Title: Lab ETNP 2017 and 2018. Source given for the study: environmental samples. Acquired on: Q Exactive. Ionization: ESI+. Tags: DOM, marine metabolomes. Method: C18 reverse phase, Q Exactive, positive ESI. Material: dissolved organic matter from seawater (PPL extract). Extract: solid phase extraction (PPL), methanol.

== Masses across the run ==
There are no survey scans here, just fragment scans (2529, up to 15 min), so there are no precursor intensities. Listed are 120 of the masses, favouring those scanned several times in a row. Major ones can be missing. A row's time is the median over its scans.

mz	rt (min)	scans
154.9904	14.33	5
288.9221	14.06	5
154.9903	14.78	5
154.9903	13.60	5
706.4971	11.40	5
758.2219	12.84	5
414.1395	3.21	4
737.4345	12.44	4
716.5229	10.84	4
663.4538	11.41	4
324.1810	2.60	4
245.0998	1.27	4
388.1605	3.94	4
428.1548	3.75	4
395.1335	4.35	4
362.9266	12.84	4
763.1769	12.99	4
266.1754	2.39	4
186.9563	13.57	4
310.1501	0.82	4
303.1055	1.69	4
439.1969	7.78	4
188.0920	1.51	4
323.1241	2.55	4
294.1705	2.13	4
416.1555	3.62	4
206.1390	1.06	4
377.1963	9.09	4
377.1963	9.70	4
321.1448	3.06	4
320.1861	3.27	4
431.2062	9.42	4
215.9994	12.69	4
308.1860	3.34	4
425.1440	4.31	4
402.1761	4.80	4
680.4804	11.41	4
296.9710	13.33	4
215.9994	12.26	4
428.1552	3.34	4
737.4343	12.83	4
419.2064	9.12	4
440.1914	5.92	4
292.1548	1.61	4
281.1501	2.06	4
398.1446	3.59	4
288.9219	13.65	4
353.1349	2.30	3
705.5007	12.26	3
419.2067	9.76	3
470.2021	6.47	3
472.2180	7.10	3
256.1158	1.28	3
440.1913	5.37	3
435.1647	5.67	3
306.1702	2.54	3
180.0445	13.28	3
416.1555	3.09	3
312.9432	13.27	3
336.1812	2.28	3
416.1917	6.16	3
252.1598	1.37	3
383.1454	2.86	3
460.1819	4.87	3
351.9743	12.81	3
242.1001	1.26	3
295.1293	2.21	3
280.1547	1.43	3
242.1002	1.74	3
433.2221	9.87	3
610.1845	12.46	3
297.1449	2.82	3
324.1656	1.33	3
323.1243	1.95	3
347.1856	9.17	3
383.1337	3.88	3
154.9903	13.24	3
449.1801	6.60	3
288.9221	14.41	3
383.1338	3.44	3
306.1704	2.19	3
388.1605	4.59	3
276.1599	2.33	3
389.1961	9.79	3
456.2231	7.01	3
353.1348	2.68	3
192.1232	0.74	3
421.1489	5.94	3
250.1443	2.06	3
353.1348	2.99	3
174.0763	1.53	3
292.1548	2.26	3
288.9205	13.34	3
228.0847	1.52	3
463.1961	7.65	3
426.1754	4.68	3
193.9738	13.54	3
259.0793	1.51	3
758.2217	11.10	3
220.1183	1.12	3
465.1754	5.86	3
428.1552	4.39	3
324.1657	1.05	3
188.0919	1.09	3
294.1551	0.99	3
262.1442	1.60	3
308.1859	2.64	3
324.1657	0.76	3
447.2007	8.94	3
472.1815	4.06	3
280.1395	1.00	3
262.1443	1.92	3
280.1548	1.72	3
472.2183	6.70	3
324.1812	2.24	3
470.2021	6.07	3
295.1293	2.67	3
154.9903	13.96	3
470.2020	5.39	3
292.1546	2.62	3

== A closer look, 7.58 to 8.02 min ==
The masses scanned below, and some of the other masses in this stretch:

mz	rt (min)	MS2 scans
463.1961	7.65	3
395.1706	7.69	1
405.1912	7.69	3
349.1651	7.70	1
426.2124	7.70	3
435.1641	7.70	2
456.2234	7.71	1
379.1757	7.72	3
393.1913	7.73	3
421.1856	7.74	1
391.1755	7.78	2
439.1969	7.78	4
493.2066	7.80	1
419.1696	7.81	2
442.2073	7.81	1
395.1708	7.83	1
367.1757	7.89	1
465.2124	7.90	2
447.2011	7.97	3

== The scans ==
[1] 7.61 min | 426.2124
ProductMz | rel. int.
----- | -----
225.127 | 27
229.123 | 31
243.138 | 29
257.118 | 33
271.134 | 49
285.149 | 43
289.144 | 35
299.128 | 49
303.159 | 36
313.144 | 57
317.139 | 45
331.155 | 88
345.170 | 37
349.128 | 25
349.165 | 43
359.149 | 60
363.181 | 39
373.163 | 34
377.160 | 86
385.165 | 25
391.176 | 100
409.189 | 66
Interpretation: Ion C21H32NO8+, likely [M+NH4]+ of C21H28O8; structure open.
Peak assignments:
391.176 = C21H27O7+
377.160 = C20H25O7+
363.181 = C20H27O6+
359.149 = C20H23O6+
349.165 = C19H25O6+
349.128 = C18H21O7+
345.170 = C20H25O5+
331.155 = C19H23O5+
317.139 = C18H21O5+
313.144 = C19H21O4+
303.159 = C18H23O4+
299.128 = C18H19O4+
289.144 = C17H21O4+
285.149 = C18H21O3+
243.138 = C16H19O2+
229.123 = C15H17O2+
225.127 = C16H17O+

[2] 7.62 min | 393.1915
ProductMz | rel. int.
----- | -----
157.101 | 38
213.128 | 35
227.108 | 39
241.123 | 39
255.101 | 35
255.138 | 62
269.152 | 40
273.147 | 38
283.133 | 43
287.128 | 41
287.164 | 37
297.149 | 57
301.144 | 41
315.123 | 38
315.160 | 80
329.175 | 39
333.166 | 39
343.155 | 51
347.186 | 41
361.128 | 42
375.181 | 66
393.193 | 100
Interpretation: The ion is C21H29O7+.
Peak assignments:
393.193 = C21H29O7+ (precursor)
375.181 = C21H27O6+
347.186 = C20H27O5+
343.155 = C20H23O5+
329.175 = C20H25O4+
315.160 = C19H23O4+
315.123 = C18H19O5+
301.144 = C18H21O4+
297.149 = C19H21O3+
287.164 = C18H23O3+
287.128 = C17H19O4+
283.133 = C18H19O3+
255.138 = C17H19O2+
241.123 = C16H17O2+
227.108 = C15H15O2+
213.128 = C15H17O+
157.101 = C12H13+

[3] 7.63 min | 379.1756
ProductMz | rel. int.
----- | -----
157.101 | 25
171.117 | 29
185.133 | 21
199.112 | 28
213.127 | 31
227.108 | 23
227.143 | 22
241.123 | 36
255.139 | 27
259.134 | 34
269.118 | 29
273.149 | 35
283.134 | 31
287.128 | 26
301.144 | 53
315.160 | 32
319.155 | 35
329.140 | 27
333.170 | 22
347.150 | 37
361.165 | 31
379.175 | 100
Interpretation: The ion is C20H27O7+.
Peak assignments:
379.175 = C20H27O7+ (precursor)
361.165 = C20H25O6+
347.150 = C19H23O6+
333.170 = C19H25O5+
329.140 = C19H21O5+
319.155 = C18H23O5+
315.160 = C19H23O4+
301.144 = C18H21O4+
287.128 = C17H19O4+
283.134 = C18H19O3+
273.149 = C17H21O3+
269.118 = C17H17O3+
259.134 = C16H19O3+
255.139 = C17H19O2+
241.123 = C16H17O2+
227.143 = C16H19O+
227.108 = C15H15O2+
213.127 = C15H17O+
199.112 = C14H15O+
185.133 = C14H17+
171.117 = C13H15+
157.101 = C12H13+

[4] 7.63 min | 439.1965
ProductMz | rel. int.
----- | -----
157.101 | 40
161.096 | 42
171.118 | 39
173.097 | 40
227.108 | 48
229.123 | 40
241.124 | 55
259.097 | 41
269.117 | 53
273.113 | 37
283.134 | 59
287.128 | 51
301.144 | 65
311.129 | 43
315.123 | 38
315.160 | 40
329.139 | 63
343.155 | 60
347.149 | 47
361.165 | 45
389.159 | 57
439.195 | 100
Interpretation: The ion is C22H31O9+.
Peak assignments:
439.195 = C22H31O9+ (precursor)
361.165 = C20H25O6+
347.149 = C19H23O6+
343.155 = C20H23O5+
329.139 = C19H21O5+
315.160 = C19H23O4+
311.129 = C19H19O4+
301.144 = C18H21O4+
287.128 = C17H19O4+
273.113 = C16H17O4+
259.097 = C15H15O4+
229.123 = C15H17O2+
227.108 = C15H15O2+
173.097 = C12H13O+
171.118 = C13H15+
161.096 = C11H13O+
157.101 = C12H13+

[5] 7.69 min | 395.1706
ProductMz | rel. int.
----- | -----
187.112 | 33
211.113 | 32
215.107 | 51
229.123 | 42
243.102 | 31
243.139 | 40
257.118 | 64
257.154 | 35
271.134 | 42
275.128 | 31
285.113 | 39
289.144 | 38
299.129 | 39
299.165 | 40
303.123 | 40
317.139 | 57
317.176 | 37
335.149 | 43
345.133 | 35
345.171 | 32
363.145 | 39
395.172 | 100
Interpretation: Ion C20H27O8+, likely [M+H]+ of C20H26O8; structure open.
Peak assignments:
395.172 = C20H27O8+ (precursor)
363.145 = C19H23O7+
345.133 = C19H21O6+
335.149 = C18H23O6+
317.176 = C19H25O4+
317.139 = C18H21O5+
303.123 = C17H19O5+
299.165 = C19H23O3+
299.129 = C18H19O4+
289.144 = C17H21O4+
285.113 = C17H17O4+
275.128 = C16H19O4+
271.134 = C17H19O3+
257.154 = C17H21O2+
257.118 = C16H17O3+
243.139 = C16H19O2+
243.102 = C15H15O3+
229.123 = C15H17O2+
215.107 = C14H15O2+
211.113 = C15H15O+
187.112 = C13H15O+

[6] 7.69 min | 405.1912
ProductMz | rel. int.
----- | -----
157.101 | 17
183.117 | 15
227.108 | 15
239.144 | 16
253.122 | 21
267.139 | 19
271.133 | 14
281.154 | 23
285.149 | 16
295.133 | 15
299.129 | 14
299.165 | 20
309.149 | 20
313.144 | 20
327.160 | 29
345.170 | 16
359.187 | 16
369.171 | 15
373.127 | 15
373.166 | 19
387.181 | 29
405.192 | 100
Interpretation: The ion is C22H29O7+.
Peak assignments:
405.192 = C22H29O7+ (precursor)
387.181 = C22H27O6+
373.166 = C21H25O6+
369.171 = C22H25O5+
359.187 = C21H27O5+
345.170 = C20H25O5+
327.160 = C20H23O4+
313.144 = C19H21O4+
309.149 = C20H21O3+
299.165 = C19H23O3+
299.129 = C18H19O4+
295.133 = C19H19O3+
285.149 = C18H21O3+
281.154 = C19H21O2+
271.133 = C17H19O3+
267.139 = C18H19O2+
253.122 = C17H17O2+
239.144 = C17H19O+
227.108 = C15H15O2+
183.117 = C14H15+
157.101 = C12H13+

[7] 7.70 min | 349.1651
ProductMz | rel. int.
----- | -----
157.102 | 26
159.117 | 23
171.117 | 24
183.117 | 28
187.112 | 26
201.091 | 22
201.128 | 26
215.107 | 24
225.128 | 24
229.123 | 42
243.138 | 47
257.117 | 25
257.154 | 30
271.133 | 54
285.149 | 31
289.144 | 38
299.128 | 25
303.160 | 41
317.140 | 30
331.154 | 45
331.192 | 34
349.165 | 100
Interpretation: The ion is C19H25O6+.
Peak assignments:
349.165 = C19H25O6+ (precursor)
331.154 = C19H23O5+
317.140 = C18H21O5+
303.160 = C18H23O4+
299.128 = C18H19O4+
289.144 = C17H21O4+
285.149 = C18H21O3+
271.133 = C17H19O3+
257.154 = C17H21O2+
257.117 = C16H17O3+
243.138 = C16H19O2+
229.123 = C15H17O2+
225.128 = C16H17O+
215.107 = C14H15O2+
201.128 = C14H17O+
201.091 = C13H13O2+
187.112 = C13H15O+
183.117 = C14H15+
171.117 = C13H15+
159.117 = C12H15+
157.102 = C12H13+

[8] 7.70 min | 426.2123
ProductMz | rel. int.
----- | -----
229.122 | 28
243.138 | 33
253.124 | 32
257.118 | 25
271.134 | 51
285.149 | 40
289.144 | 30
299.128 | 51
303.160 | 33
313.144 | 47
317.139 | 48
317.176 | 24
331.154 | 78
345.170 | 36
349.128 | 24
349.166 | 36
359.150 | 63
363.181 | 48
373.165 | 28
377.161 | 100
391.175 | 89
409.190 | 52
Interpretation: Ion C21H32NO8+, likely [M+NH4]+ of C21H28O8; structure open.
Peak assignments:
391.175 = C21H27O7+
377.161 = C20H25O7+
373.165 = C21H25O6+
363.181 = C20H27O6+
359.150 = C20H23O6+
349.166 = C19H25O6+
349.128 = C18H21O7+
345.170 = C20H25O5+
331.154 = C19H23O5+
317.176 = C19H25O4+
317.139 = C18H21O5+
313.144 = C19H21O4+
303.160 = C18H23O4+
299.128 = C18H19O4+
289.144 = C17H21O4+
285.149 = C18H21O3+
243.138 = C16H19O2+
229.122 = C15H17O2+

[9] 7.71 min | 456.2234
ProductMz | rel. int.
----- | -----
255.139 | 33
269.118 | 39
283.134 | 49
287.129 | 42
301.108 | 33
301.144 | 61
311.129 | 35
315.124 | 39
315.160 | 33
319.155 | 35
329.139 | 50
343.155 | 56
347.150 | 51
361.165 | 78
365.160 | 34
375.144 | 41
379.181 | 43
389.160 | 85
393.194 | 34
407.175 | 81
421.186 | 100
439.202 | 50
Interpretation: Ion C22H34NO9+, likely [M+NH4]+ of C22H30O9; structure open.
Peak assignments:
421.186 = C22H29O8+
389.160 = C21H25O7+
375.144 = C20H23O7+
365.160 = C19H25O7+
361.165 = C20H25O6+
347.150 = C19H23O6+
343.155 = C20H23O5+
329.139 = C19H21O5+
319.155 = C18H23O5+
315.160 = C19H23O4+
311.129 = C19H19O4+

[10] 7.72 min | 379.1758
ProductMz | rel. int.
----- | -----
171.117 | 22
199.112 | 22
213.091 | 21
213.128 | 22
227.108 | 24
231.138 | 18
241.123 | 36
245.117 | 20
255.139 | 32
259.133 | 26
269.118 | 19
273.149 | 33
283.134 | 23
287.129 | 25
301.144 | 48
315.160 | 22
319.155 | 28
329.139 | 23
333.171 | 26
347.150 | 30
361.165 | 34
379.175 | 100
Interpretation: The ion is C20H27O7+.
Peak assignments:
379.175 = C20H27O7+ (precursor)
361.165 = C20H25O6+
347.150 = C19H23O6+
333.171 = C19H25O5+
329.139 = C19H21O5+
319.155 = C18H23O5+
315.160 = C19H23O4+
301.144 = C18H21O4+
287.129 = C17H19O4+
283.134 = C18H19O3+
273.149 = C17H21O3+
269.118 = C17H17O3+
259.133 = C16H19O3+
255.139 = C17H19O2+
245.117 = C15H17O3+
241.123 = C16H17O2+
231.138 = C15H19O2+
227.108 = C15H15O2+
213.128 = C15H17O+
213.091 = C14H13O2+
199.112 = C14H15O+
171.117 = C13H15+

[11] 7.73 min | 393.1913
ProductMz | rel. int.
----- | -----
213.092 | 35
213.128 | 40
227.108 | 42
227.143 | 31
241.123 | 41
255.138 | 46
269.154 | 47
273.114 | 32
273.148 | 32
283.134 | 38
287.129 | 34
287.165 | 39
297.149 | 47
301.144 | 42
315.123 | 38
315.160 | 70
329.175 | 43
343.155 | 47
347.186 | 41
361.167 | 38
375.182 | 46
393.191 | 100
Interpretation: Ion C21H29O7+, likely [M+H]+ of C21H28O7; structure open.
Peak assignments:
393.191 = C21H29O7+ (precursor)
375.182 = C21H27O6+
347.186 = C20H27O5+
343.155 = C20H23O5+
329.175 = C20H25O4+
315.160 = C19H23O4+
315.123 = C18H19O5+
301.144 = C18H21O4+
297.149 = C19H21O3+
287.165 = C18H23O3+
287.129 = C17H19O4+
283.134 = C18H19O3+
269.154 = C18H21O2+
255.138 = C17H19O2+
241.123 = C16H17O2+
227.143 = C16H19O+
227.108 = C15H15O2+
213.128 = C15H17O+

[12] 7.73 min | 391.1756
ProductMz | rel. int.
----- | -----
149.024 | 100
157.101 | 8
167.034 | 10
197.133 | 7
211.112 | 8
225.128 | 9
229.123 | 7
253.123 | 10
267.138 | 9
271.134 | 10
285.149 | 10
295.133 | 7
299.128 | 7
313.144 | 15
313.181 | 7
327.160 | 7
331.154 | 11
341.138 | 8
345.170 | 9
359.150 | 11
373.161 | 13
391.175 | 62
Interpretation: The ion is C21H27O7+.
Peak assignments:
391.175 = C21H27O7+ (precursor)
359.150 = C20H23O6+
345.170 = C20H25O5+
341.138 = C20H21O5+
331.154 = C19H23O5+
327.160 = C20H23O4+
313.181 = C20H25O3+
313.144 = C19H21O4+
299.128 = C18H19O4+
295.133 = C19H19O3+
285.149 = C18H21O3+
271.134 = C17H19O3+
267.138 = C18H19O2+
253.123 = C17H17O2+
229.123 = C15H17O2+
225.128 = C16H17O+
211.112 = C15H15O+
197.133 = C15H17+
167.034 = C8H7O4+
157.101 = C12H13+
149.024 = C8H5O3+

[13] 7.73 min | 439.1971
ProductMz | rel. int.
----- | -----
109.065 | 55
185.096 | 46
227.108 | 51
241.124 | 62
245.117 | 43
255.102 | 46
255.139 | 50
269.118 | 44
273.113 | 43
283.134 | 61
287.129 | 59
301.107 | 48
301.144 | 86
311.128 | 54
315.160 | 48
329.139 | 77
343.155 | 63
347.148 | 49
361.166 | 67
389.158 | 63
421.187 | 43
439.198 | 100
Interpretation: Comes out with scan 9, and the two masses fit one molecule, C22H30O9, as [M+NH4]+ there and [M+H]+ here. The ion is then C22H31O9+.
Peak assignments:
439.198 = C22H31O9+ (precursor)
421.187 = C22H29O8+
361.166 = C20H25O6+
343.155 = C20H23O5+
329.139 = C19H21O5+
315.160 = C19H23O4+
311.128 = C19H19O4+
301.144 = C18H21O4+
287.129 = C17H19O4+
273.113 = C16H17O4+
255.139 = C17H19O2+
245.117 = C15H17O3+
241.124 = C16H17O2+
227.108 = C15H15O2+
185.096 = C13H13O+
109.065 = C7H9O+

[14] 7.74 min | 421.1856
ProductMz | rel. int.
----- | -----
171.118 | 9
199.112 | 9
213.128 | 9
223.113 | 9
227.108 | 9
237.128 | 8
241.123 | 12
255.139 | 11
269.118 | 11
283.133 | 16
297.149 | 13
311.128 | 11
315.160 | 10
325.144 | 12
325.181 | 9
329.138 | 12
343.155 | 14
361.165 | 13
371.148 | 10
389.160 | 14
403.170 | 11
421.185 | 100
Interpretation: Ion C22H29O8+, likely [M+H]+ of C22H28O8; structure open.
Peak assignments:
421.185 = C22H29O8+ (precursor)
389.160 = C21H25O7+
361.165 = C20H25O6+
343.155 = C20H23O5+
329.138 = C19H21O5+
325.181 = C21H25O3+
325.144 = C20H21O4+
315.160 = C19H23O4+
311.128 = C19H19O4+
297.149 = C19H21O3+
283.133 = C18H19O3+
269.118 = C17H17O3+
255.139 = C17H19O2+
241.123 = C16H17O2+
237.128 = C17H17O+
227.108 = C15H15O2+
213.128 = C15H17O+
199.112 = C14H15O+
171.118 = C13H15+

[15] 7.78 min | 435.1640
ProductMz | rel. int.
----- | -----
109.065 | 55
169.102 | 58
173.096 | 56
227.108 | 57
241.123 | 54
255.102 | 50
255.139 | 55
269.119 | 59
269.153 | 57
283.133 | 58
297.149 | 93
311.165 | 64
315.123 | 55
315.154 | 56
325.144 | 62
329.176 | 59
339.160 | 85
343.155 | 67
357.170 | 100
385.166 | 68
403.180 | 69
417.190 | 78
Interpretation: Reads as calcium adduct ion (CaC16H31N2O9+).

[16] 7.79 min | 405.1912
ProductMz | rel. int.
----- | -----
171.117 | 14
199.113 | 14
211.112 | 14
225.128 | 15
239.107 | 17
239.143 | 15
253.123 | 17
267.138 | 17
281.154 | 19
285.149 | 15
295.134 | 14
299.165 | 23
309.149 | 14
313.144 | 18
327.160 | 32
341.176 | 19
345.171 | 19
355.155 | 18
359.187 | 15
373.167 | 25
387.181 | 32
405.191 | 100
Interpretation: Ion C22H29O7+, likely [M+H]+ of C22H28O7; structure open.
Peak assignments:
405.191 = C22H29O7+ (precursor)
387.181 = C22H27O6+
359.187 = C21H27O5+
355.155 = C21H23O5+
345.171 = C20H25O5+
341.176 = C21H25O4+
327.160 = C20H23O4+
313.144 = C19H21O4+
309.149 = C20H21O3+
299.165 = C19H23O3+
295.134 = C19H19O3+
285.149 = C18H21O3+
281.154 = C19H21O2+
267.138 = C18H19O2+
253.123 = C17H17O2+
239.143 = C17H19O+
239.107 = C16H15O2+
225.128 = C16H17O+
211.112 = C15H15O+
199.113 = C14H15O+
171.117 = C13H15+

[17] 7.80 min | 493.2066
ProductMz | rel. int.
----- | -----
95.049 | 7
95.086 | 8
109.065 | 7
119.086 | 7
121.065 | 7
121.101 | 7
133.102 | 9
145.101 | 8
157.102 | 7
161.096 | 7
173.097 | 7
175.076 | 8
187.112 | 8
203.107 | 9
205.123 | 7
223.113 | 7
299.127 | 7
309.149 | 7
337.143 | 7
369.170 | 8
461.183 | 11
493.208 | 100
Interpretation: Tentative composition C25H33O10+.
Peak assignments:
493.208 = C25H33O10+ (precursor)
369.170 = C22H25O5+
309.149 = C20H21O3+
223.113 = C16H15O+
205.123 = C13H17O2+
203.107 = C13H15O2+
187.112 = C13H15O+
175.076 = C11H11O2+
173.097 = C12H13O+
161.096 = C11H13O+
157.102 = C12H13+
145.101 = C11H13+
133.102 = C10H13+
121.101 = C9H13+
121.065 = C8H9O+
119.086 = C9H11+
109.065 = C7H9O+
95.086 = C7H11+
95.049 = C6H7O+

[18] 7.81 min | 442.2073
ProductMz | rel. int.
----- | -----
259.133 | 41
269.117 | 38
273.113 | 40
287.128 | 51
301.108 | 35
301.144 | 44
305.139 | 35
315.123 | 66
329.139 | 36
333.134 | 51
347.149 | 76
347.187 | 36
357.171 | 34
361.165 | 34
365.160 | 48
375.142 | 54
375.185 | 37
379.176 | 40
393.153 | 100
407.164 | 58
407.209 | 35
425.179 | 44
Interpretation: Ion C21H32NO9+, likely [M+NH4]+ of C21H28O9; structure open.
Peak assignments:
379.176 = C20H27O7+
365.160 = C19H25O7+
361.165 = C20H25O6+
347.187 = C20H27O5+
347.149 = C19H23O6+
333.134 = C18H21O6+
329.139 = C19H21O5+
315.123 = C18H19O5+
305.139 = C17H21O5+
301.144 = C18H21O4+
259.133 = C16H19O3+

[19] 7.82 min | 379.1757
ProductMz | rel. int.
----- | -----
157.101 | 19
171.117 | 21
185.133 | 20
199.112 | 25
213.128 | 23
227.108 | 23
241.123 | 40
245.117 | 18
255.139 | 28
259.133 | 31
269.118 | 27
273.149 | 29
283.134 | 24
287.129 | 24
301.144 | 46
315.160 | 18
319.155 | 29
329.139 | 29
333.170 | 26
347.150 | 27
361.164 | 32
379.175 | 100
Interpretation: The ion is C20H27O7+.
Peak assignments:
379.175 = C20H27O7+ (precursor)
361.164 = C20H25O6+
347.150 = C19H23O6+
333.170 = C19H25O5+
329.139 = C19H21O5+
319.155 = C18H23O5+
315.160 = C19H23O4+
301.144 = C18H21O4+
287.129 = C17H19O4+
283.134 = C18H19O3+
273.149 = C17H21O3+
269.118 = C17H17O3+
259.133 = C16H19O3+
255.139 = C17H19O2+
241.123 = C16H17O2+
227.108 = C15H15O2+
213.128 = C15H17O+
199.112 = C14H15O+
185.133 = C14H17+
171.117 = C13H15+
157.101 = C12H13+

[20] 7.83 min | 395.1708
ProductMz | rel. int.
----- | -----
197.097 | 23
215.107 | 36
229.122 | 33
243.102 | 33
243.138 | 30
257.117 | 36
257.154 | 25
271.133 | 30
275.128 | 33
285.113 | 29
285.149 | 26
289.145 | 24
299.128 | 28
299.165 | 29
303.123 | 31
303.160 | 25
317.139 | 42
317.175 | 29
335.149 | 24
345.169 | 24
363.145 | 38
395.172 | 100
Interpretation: Ion C20H27O8+, likely [M+H]+ of C20H26O8; structure open.
Peak assignments:
395.172 = C20H27O8+ (precursor)
363.145 = C19H23O7+
335.149 = C18H23O6+
317.175 = C19H25O4+
317.139 = C18H21O5+
303.160 = C18H23O4+
303.123 = C17H19O5+
299.165 = C19H23O3+
299.128 = C18H19O4+
289.145 = C17H21O4+
285.149 = C18H21O3+
285.113 = C17H17O4+
275.128 = C16H19O4+
271.133 = C17H19O3+
257.154 = C17H21O2+
257.117 = C16H17O3+
243.138 = C16H19O2+
243.102 = C15H15O3+
229.122 = C15H17O2+
215.107 = C14H15O2+
197.097 = C14H13O+

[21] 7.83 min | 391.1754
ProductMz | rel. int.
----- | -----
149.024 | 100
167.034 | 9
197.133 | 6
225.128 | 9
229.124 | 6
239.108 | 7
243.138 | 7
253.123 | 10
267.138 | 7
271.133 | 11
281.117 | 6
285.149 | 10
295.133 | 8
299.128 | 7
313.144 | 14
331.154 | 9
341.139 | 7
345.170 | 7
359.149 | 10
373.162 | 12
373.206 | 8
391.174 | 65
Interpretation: The ion is C21H27O7+.
Peak assignments:
391.174 = C21H27O7+ (precursor)
359.149 = C20H23O6+
345.170 = C20H25O5+
341.139 = C20H21O5+
331.154 = C19H23O5+
313.144 = C19H21O4+
299.128 = C18H19O4+
295.133 = C19H19O3+
285.149 = C18H21O3+
281.117 = C18H17O3+
271.133 = C17H19O3+
267.138 = C18H19O2+
253.123 = C17H17O2+
243.138 = C16H19O2+
239.108 = C16H15O2+
225.128 = C16H17O+
197.133 = C15H17+
167.034 = C8H7O4+
149.024 = C8H5O3+

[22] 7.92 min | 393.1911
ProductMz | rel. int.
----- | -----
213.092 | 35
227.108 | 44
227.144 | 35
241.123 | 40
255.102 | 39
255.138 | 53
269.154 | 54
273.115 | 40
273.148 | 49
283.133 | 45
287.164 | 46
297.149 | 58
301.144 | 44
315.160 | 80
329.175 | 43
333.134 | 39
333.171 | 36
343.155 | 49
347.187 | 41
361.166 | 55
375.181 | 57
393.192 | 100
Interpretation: Ion C21H29O7+, likely [M+H]+ of C21H28O7; structure open.
Peak assignments:
393.192 = C21H29O7+ (precursor)
375.181 = C21H27O6+
361.166 = C20H25O6+
347.187 = C20H27O5+
343.155 = C20H23O5+
333.134 = C18H21O6+
329.175 = C20H25O4+
315.160 = C19H23O4+
301.144 = C18H21O4+
297.149 = C19H21O3+
287.164 = C18H23O3+
283.133 = C18H19O3+
273.148 = C17H21O3+
269.154 = C18H21O2+
255.138 = C17H19O2+
241.123 = C16H17O2+
227.144 = C16H19O+
227.108 = C15H15O2+
213.092 = C14H13O2+

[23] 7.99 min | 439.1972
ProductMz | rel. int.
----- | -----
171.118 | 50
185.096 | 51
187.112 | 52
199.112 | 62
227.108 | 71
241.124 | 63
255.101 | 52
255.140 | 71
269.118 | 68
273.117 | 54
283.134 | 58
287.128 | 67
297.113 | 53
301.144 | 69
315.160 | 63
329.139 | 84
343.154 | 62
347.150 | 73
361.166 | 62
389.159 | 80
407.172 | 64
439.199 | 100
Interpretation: This mass peaks at the same time as that of scan 9, and the two masses fit one molecule, C22H30O9, as [M+NH4]+ there and [M+H]+ here. So this ion is probably C22H31O9+.
Peak assignments:
439.199 = C22H31O9+ (precursor)
389.159 = C21H25O7+
361.166 = C20H25O6+
347.150 = C19H23O6+
343.154 = C20H23O5+
329.139 = C19H21O5+
315.160 = C19H23O4+
301.144 = C18H21O4+
287.128 = C17H19O4+
241.124 = C16H17O2+
227.108 = C15H15O2+
199.112 = C14H15O+
187.112 = C13H15O+
185.096 = C13H13O+
171.118 = C13H15+

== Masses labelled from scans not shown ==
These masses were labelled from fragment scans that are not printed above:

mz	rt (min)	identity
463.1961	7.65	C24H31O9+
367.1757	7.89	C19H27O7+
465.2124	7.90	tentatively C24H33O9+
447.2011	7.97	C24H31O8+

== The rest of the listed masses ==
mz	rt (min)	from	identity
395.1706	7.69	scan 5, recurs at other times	probably C20H26O8 [M+H]+ (perhaps background, or a peak's tail)
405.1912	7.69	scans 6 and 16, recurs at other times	probably C22H28O7 [M+H]+ (perhaps background, or a peak's tail)
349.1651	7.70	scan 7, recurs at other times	C19H25O6+ (perhaps background, or a peak's tail)
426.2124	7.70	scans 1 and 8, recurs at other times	probably C21H28O8 [M+NH4]+ (perhaps background, or a peak's tail)
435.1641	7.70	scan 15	probably a calcium adduct ion
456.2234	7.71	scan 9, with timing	probably [M+NH4]+ of the molecule that gives 439.1969 (C22H30O9)
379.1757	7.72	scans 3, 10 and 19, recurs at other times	C20H27O7+ (perhaps background, or a peak's tail)
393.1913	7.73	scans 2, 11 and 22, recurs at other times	probably C21H28O7 [M+H]+ (perhaps background, or a peak's tail)
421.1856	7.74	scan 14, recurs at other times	probably C22H28O8 [M+H]+ (perhaps background, or a peak's tail)
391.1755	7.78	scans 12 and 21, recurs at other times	C21H27O7+ (perhaps background, or a peak's tail)
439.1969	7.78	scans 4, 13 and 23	probably C22H30O9 [M+H]+
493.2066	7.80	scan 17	tentatively C25H33O10+
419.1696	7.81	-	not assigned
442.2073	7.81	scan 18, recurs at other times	probably C21H28O9 [M+NH4]+ (perhaps background, or a peak's tail)
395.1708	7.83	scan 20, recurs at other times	probably C20H26O8 [M+H]+ (perhaps background, or a peak's tail)

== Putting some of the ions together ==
- At 7.78 min, 2 masses probably come from one molecule, C22H30O9: 439.1969 [M+H]+ and 456.2234 [M+NH4]+.